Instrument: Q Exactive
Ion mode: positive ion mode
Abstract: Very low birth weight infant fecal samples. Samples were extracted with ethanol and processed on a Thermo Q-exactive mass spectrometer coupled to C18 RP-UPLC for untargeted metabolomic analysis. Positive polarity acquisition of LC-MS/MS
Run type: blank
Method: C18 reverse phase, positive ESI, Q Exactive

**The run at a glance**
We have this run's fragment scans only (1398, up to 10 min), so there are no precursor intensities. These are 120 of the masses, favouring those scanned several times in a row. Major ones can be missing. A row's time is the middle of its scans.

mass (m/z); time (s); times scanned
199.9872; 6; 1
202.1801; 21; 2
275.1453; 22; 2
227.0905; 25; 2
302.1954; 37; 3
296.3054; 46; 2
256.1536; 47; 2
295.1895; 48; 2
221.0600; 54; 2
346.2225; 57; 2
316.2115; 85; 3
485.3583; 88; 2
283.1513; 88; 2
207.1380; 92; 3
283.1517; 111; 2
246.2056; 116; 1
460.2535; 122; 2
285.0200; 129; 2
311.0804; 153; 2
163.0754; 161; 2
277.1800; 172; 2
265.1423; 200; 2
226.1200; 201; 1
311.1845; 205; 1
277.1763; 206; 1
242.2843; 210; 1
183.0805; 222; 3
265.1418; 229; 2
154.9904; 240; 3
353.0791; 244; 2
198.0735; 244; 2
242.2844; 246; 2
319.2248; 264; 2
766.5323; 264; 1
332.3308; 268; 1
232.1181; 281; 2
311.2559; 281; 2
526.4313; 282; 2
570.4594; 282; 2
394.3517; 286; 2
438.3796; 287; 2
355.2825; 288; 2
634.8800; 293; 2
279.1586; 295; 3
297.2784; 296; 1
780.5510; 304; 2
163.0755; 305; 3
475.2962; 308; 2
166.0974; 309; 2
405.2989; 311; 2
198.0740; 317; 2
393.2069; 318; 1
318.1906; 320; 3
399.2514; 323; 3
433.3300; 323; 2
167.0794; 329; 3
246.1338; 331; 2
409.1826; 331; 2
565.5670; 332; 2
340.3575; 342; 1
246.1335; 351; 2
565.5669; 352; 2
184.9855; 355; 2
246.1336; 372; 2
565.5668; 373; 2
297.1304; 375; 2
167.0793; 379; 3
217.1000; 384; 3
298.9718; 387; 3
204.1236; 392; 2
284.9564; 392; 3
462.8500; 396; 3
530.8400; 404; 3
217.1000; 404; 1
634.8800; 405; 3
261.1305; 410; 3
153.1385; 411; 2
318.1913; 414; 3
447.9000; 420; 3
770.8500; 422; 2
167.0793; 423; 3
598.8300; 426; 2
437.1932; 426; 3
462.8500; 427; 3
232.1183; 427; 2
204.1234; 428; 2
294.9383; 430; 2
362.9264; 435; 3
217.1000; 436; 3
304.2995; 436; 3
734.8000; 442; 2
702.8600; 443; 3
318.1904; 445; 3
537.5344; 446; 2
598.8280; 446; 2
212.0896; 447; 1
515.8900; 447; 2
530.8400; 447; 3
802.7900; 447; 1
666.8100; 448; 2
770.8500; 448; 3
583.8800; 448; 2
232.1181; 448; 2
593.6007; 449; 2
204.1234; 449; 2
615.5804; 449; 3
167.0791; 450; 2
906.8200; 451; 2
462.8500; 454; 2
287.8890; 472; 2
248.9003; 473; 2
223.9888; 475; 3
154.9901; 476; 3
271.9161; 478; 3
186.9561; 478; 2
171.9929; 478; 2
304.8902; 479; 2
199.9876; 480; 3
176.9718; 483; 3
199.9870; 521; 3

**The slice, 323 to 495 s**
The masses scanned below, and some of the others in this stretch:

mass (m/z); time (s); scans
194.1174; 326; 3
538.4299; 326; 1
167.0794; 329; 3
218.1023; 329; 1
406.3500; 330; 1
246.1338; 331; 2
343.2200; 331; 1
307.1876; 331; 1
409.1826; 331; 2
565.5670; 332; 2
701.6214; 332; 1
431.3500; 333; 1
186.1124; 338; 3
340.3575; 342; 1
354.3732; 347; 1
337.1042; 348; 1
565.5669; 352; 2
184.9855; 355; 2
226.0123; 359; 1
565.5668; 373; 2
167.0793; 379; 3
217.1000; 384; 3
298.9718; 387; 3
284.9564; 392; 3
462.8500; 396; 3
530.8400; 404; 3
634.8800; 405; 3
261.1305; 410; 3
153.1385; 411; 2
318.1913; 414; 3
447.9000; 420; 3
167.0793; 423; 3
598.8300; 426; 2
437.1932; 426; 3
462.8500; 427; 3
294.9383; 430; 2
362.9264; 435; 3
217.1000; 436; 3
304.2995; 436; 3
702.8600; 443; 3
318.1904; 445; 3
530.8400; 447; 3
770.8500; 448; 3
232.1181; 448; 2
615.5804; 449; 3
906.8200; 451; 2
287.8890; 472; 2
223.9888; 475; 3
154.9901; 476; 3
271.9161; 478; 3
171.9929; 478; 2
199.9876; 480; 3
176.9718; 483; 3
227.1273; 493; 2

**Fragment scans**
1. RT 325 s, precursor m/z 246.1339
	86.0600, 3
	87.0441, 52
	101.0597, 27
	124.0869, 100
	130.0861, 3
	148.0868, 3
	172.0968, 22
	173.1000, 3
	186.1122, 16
Likely formula C11H19NO5 ([M+H]+, ion C11H20NO5+). Likely class: Carboxylic acids and derivatives.
Peak formulas, by exact mass: 186.1122 C9H16NO3+ loss of C2H4O2; 172.0968 C8H14NO3+ loss of C3H6O2; 101.0597 C5H9O2+ loss of C6H11NO3; 87.0441 C4H7O2+ loss of C7H13NO3
Ranked candidates for C11H19NO5 [M+H]+: CCC(=O)OCCN(CCOC(C)=O)C(C)=O (in silico) (14%); CCC(=O)N(CCOC(C)=O)CCOC(C)=O (in silico) (5%); other (81%)

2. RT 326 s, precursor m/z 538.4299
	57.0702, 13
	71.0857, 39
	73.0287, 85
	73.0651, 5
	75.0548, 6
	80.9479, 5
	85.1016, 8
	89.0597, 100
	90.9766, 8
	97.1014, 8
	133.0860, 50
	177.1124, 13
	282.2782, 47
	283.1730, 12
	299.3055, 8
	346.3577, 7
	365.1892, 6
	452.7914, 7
Ion formula probably C28H60NO8+.
Peak formulas, by exact mass: 282.2782 C18H36NO+; 97.1014 C7H13+; 85.1016 C6H13+; 73.0651 C4H9O+; 73.0287 C3H5O2+; 71.0857 C5H11+; 57.0702 C4H9+

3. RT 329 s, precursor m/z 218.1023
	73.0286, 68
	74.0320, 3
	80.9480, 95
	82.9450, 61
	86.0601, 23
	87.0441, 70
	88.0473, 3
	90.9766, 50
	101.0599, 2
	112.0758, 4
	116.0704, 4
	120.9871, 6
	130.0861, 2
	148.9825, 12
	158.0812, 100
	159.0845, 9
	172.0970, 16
Likely formula C9H15NO5 ([M+H]+, ion C9H16NO5+).
Peak formulas, by exact mass: 172.0970 C8H14NO3+ loss of CH2O2; 158.0812 C7H12NO3+ loss of C2H4O2; 116.0704 C5H10NO2+ loss of C4H6O3; 112.0758 C6H10NO+ loss of C3H6O4; 87.0441 C4H7O2+ loss of C5H9NO3; 86.0601 C4H8NO+ loss of C5H8O4; 73.0286 C3H5O2+ loss of C6H11NO3
Ranked candidates for C9H15NO5 [M+H]+: 2-[2-acetyloxyethyl(formyl)amino]ethyl acetate, CC(=O)OCCN(C=O)CCOC(C)=O (11%); other (89%)

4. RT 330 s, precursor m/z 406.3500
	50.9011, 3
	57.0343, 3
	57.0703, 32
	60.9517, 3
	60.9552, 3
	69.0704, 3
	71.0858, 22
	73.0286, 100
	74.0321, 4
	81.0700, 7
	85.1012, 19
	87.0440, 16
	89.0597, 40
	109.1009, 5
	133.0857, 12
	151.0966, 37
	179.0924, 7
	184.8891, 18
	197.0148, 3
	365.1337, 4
Likely formula C22H44O5 ([M+NH4]+, ion C22H48NO5+).
Peak formulas, by exact mass: 179.0924 C7H15O5+; 151.0966 C6H15O4+; 109.1009 C8H13+; 87.0440 C4H7O2+; 85.1012 C6H13+; 81.0700 C6H9+; 73.0286 C3H5O2+; 71.0858 C5H11+; 57.0703 C4H9+
Ranked candidates for C22H44O5 [M+NH4]+: CCCCCCCCCCCCCCCOCCOCCOCCOC=O (in silico) (16%); other (84%)

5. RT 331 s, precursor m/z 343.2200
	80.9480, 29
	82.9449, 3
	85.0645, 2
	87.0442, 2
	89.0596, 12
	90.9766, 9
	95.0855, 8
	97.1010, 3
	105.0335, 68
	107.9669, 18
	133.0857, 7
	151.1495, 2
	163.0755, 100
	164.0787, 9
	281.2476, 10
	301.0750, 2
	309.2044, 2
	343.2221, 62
Low-mass fragments fit 95.0855 C7H11+, 89.0596 C4H9O2+.

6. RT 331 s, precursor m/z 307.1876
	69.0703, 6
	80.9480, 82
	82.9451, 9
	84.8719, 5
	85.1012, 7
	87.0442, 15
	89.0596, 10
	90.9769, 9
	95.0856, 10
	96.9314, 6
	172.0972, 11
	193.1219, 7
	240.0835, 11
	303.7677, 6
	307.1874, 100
Low-mass fragments fit 95.0856 C7H11+, 89.0596 C4H9O2+, 87.0442 C4H7O2+, 85.1012 C6H13+, 69.0703 C5H9+.

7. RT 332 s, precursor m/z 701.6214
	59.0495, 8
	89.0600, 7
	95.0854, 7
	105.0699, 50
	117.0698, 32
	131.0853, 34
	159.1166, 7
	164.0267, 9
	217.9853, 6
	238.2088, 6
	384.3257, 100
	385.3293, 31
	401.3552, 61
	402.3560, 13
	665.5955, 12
Ion formula probably C44H81N2O4+.
Peak formulas, by exact mass: 665.5955 C44H77N2O2+ loss of 2 H2O; 401.3552 C26H45N2O+; 384.3257 C26H42NO+; 159.1166 C12H15+; 131.0853 C10H11+; 117.0698 C9H9+; 105.0699 C8H9+; 95.0854 C7H11+; 59.0495 C3H7O+
Ranked candidates for C44H80N2O4 [M+H]+: CCCCCCC(O)CCCCCCCCCCC(=O)NCc1cccc(CNC(=O)CCCCCCCCCCC(O)CCCCCC)c1 (32%); CCCCCCC(O)CCCCCCCCCCC(=O)NCc1ccc(CNC(=O)CCCCCCCCCCC(O)CCCCCC)cc1 (8%); CCC(O)CCCCCCCCCCCCCCC(=O)NCc1cccc(CNC(=O)CCCCCCCCCCCCCCC(O)CC)c1 (3%); CCCC(O)CCCCCCCCCCCCCC(=O)NCc1cccc(CNC(=O)CCCCCCCCCCCCCC(O)CCC)c1 (3%); other (54%)

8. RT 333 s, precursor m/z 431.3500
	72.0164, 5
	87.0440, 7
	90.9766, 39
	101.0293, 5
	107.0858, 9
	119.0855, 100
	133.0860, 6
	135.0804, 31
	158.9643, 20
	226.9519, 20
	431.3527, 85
Ion formula probably C28H47O3+.
Peak formulas, by exact mass: 431.3527 C28H47O3+ precursor; 135.0804 C9H11O+; 119.0855 C9H11+; 107.0858 C8H11+; 87.0440 C4H7O2+

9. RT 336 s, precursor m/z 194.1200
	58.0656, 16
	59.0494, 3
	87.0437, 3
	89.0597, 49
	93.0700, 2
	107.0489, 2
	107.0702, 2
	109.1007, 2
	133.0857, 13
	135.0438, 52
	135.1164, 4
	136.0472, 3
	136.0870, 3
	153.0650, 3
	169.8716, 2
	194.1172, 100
Likely formula C11H15NO2 ([M+H]+, ion C11H16NO2+).
Peak formulas, by exact mass: 194.1172 C11H16NO2+ precursor; 135.1164 C10H15+ loss of CHNO2; 135.0438 C8H7O2+ loss of C3H9N; 107.0489 C7H7O+ loss of C4H9NO; 93.0700 C7H9+ loss of C4H7NO2; 87.0437 C4H7O2+ loss of C7H9N; 59.0494 C3H7O+ loss of C8H9NO; 58.0656 C3H8N+ loss of C8H8O2
Ranked candidates for C11H15NO2 [M+H]+: Butyl 4-aminobenzoate, CCCCOC(=O)c1ccc(N)cc1 (20%); pentyl pyridine-4-carboxylate, CCCCCOC(=O)c1ccncc1 (4%); other (76%)

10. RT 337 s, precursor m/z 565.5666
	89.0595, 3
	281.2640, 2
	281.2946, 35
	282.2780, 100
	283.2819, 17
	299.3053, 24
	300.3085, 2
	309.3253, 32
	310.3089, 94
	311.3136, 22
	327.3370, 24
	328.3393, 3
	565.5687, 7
Likely N-[2-(hexadecanoylamino)ethyl]octadecanamide, CCCCCCCCCCCCCCCCCC(=O)NCCNC(=O)CCCCCCCCCCCCCCC or a close isomer (C36H72N2O2, [M+H]+). Likely class: Fatty Acyls.
Peak formulas, by exact mass: 565.5687 C36H73N2O2+ precursor; 327.3370 C20H43N2O+; 310.3089 C20H40NO+; 309.3253 C20H41N2+; 299.3053 C18H39N2O+; 282.2780 C18H36NO+; 281.2946 C18H37N2+

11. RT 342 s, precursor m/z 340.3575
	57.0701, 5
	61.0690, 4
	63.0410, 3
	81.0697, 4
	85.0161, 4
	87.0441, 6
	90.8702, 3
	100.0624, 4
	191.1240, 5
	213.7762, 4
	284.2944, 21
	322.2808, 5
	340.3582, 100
Ion formula probably C22H46NO+.

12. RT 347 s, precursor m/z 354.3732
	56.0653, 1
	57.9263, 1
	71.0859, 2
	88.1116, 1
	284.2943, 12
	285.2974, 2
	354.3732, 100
Likely formula C23H47NO ([M+H]+, ion C23H48NO+). Likely class: Fatty Acyls.
Peak formulas, by exact mass: 354.3732 C23H48NO+ precursor; 284.2943 C18H38NO+ loss of C5H10; 88.1116 C5H14N+; 71.0859 C5H11+

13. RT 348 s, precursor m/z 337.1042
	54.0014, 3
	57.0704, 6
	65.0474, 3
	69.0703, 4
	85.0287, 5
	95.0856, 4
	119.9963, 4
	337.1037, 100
Ion formula probably C18H18NaO5+. A better scan would help confirm this.
Peak formulas, by exact mass: 337.1037 C18H18NaO5+ precursor; 95.0856 C7H11+; 85.0287 C4H5O2+; 69.0703 C5H9+; 57.0704 C4H9+

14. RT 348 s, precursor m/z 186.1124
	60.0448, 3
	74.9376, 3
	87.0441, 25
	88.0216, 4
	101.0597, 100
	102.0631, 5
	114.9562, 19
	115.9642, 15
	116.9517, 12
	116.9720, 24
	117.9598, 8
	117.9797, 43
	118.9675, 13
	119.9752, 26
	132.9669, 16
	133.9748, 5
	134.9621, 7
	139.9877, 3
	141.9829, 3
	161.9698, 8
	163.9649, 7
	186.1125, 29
Ion formula probably C9H16NO3+. Some main peaks are unassigned, so the spectrum may be mixed.

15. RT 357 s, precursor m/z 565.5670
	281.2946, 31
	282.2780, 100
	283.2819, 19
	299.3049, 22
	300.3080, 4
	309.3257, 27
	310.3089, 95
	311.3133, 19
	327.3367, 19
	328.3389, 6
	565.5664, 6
Likely N-[2-(hexadecanoylamino)ethyl]octadecanamide, CCCCCCCCCCCCCCCCCC(=O)NCCNC(=O)CCCCCCCCCCCCCCC or a close isomer (C36H72N2O2, [M+H]+). Likely class: Fatty Acyls.
Peak formulas, by exact mass: 565.5664 C36H73N2O2+ precursor; 327.3367 C20H43N2O+; 310.3089 C20H40NO+; 309.3257 C20H41N2+; 299.3049 C18H39N2O+; 282.2780 C18H36NO+; 281.2946 C18H37N2+

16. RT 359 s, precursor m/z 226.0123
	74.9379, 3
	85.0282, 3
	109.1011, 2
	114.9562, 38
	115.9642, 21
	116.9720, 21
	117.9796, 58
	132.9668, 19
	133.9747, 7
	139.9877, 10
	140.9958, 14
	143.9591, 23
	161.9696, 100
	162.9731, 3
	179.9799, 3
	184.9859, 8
Likely inorganic or metal-containing ion.

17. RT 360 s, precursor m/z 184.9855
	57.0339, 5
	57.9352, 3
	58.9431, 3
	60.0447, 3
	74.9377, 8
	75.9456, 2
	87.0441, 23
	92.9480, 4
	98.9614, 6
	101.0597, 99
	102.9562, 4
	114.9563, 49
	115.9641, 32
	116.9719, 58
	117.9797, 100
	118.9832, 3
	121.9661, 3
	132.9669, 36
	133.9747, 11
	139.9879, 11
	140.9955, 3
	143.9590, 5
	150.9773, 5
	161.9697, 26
Likely inorganic or metal-containing ion.

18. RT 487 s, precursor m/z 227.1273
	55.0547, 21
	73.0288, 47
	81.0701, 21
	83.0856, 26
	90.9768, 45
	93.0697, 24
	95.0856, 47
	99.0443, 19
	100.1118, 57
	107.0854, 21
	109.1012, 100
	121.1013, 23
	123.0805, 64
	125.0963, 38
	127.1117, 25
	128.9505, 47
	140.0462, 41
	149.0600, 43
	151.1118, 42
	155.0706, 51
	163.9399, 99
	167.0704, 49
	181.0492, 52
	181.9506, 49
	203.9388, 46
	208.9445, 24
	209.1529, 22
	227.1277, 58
Likely formula C12H18O4 ([M+H]+, ion C12H19O4+).
Peak formulas, by exact mass: 227.1277 C12H19O4+ precursor; 167.0704 C9H11O3+ loss of C3H8O; 155.0706 C8H11O3+ loss of C4H8O; 151.1118 C10H15O+ loss of C2H4O3; 149.0600 C9H9O2+; 140.0462 C7H8O3+•; 127.1117 C8H15O+ loss of C4H4O3; 125.0963 C8H13O+ loss of C4H6O3; 123.0805 C8H11O+ loss of C4H8O3; 121.1013 C9H13+ loss of C3H6O4; 109.1012 C8H13+ loss of C4H6O4; 107.0854 C8H11+ loss of C4H8O4; 99.0443 C5H7O2+ loss of C7H12O2; 95.0856 C7H11+ loss of C5H8O4; 93.0697 C7H9+ loss of C5H10O4; 83.0856 C6H11+ loss of C6H8O4; 81.0701 C6H9+ loss of C6H10O4; 73.0288 C3H5O2+ loss of C9H14O2; 55.0547 C4H7+ loss of C8H12O4

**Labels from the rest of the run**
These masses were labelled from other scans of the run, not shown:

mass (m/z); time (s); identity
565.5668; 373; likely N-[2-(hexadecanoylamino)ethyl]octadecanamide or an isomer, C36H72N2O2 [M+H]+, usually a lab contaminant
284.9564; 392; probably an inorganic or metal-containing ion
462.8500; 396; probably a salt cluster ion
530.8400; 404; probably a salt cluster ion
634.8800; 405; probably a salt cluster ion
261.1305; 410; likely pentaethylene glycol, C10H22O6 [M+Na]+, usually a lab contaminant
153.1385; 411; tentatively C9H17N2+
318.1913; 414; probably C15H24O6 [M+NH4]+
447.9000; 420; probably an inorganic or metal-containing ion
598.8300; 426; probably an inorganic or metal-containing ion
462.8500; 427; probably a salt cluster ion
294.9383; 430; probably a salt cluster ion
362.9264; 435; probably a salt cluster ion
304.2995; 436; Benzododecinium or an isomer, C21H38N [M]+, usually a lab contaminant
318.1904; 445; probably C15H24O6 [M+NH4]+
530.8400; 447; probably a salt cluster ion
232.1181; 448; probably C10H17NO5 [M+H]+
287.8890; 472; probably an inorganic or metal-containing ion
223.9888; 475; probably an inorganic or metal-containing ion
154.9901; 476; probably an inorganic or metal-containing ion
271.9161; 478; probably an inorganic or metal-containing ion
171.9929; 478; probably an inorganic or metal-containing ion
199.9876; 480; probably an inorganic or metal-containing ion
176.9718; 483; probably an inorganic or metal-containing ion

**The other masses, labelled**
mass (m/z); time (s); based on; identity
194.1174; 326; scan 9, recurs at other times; probably C11H15NO2 [M+H]+ (perhaps background, or a peak's tail)
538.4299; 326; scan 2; tentatively C28H60NO8+
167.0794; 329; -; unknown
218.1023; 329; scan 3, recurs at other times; probably C9H15NO5 [M+H]+ (perhaps background, or a peak's tail)
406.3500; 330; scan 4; probably C22H44O5 [M+NH4]+
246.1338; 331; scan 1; probably C11H19NO5 [M+H]+
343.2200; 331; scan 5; unknown
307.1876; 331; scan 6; unknown
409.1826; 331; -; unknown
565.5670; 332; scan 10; likely N-[2-(hexadecanoylamino)ethyl]octadecanamide or an isomer, C36H72N2O2 [M+H]+, usually a lab contaminant
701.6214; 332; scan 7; tentatively C44H81N2O4+
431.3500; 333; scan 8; tentatively C28H47O3+
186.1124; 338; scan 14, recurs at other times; tentatively C9H16NO3+ (the spectrum may be mixed) (perhaps background, or a peak's tail)
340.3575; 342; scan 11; tentatively C22H46NO+
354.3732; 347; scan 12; probably C23H47NO [M+H]+
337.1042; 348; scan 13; tentatively C18H18NaO5+
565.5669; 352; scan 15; likely N-[2-(hexadecanoylamino)ethyl]octadecanamide or an isomer, C36H72N2O2 [M+H]+, usually a lab contaminant
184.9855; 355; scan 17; probably an inorganic or metal-containing ion
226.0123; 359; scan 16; probably an inorganic or metal-containing ion
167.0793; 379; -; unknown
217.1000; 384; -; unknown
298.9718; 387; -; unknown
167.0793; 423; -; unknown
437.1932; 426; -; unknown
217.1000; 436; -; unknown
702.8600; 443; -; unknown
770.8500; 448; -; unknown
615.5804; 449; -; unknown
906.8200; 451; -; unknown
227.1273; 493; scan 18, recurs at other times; probably C12H18O4 [M+H]+ (perhaps background, or a peak's tail)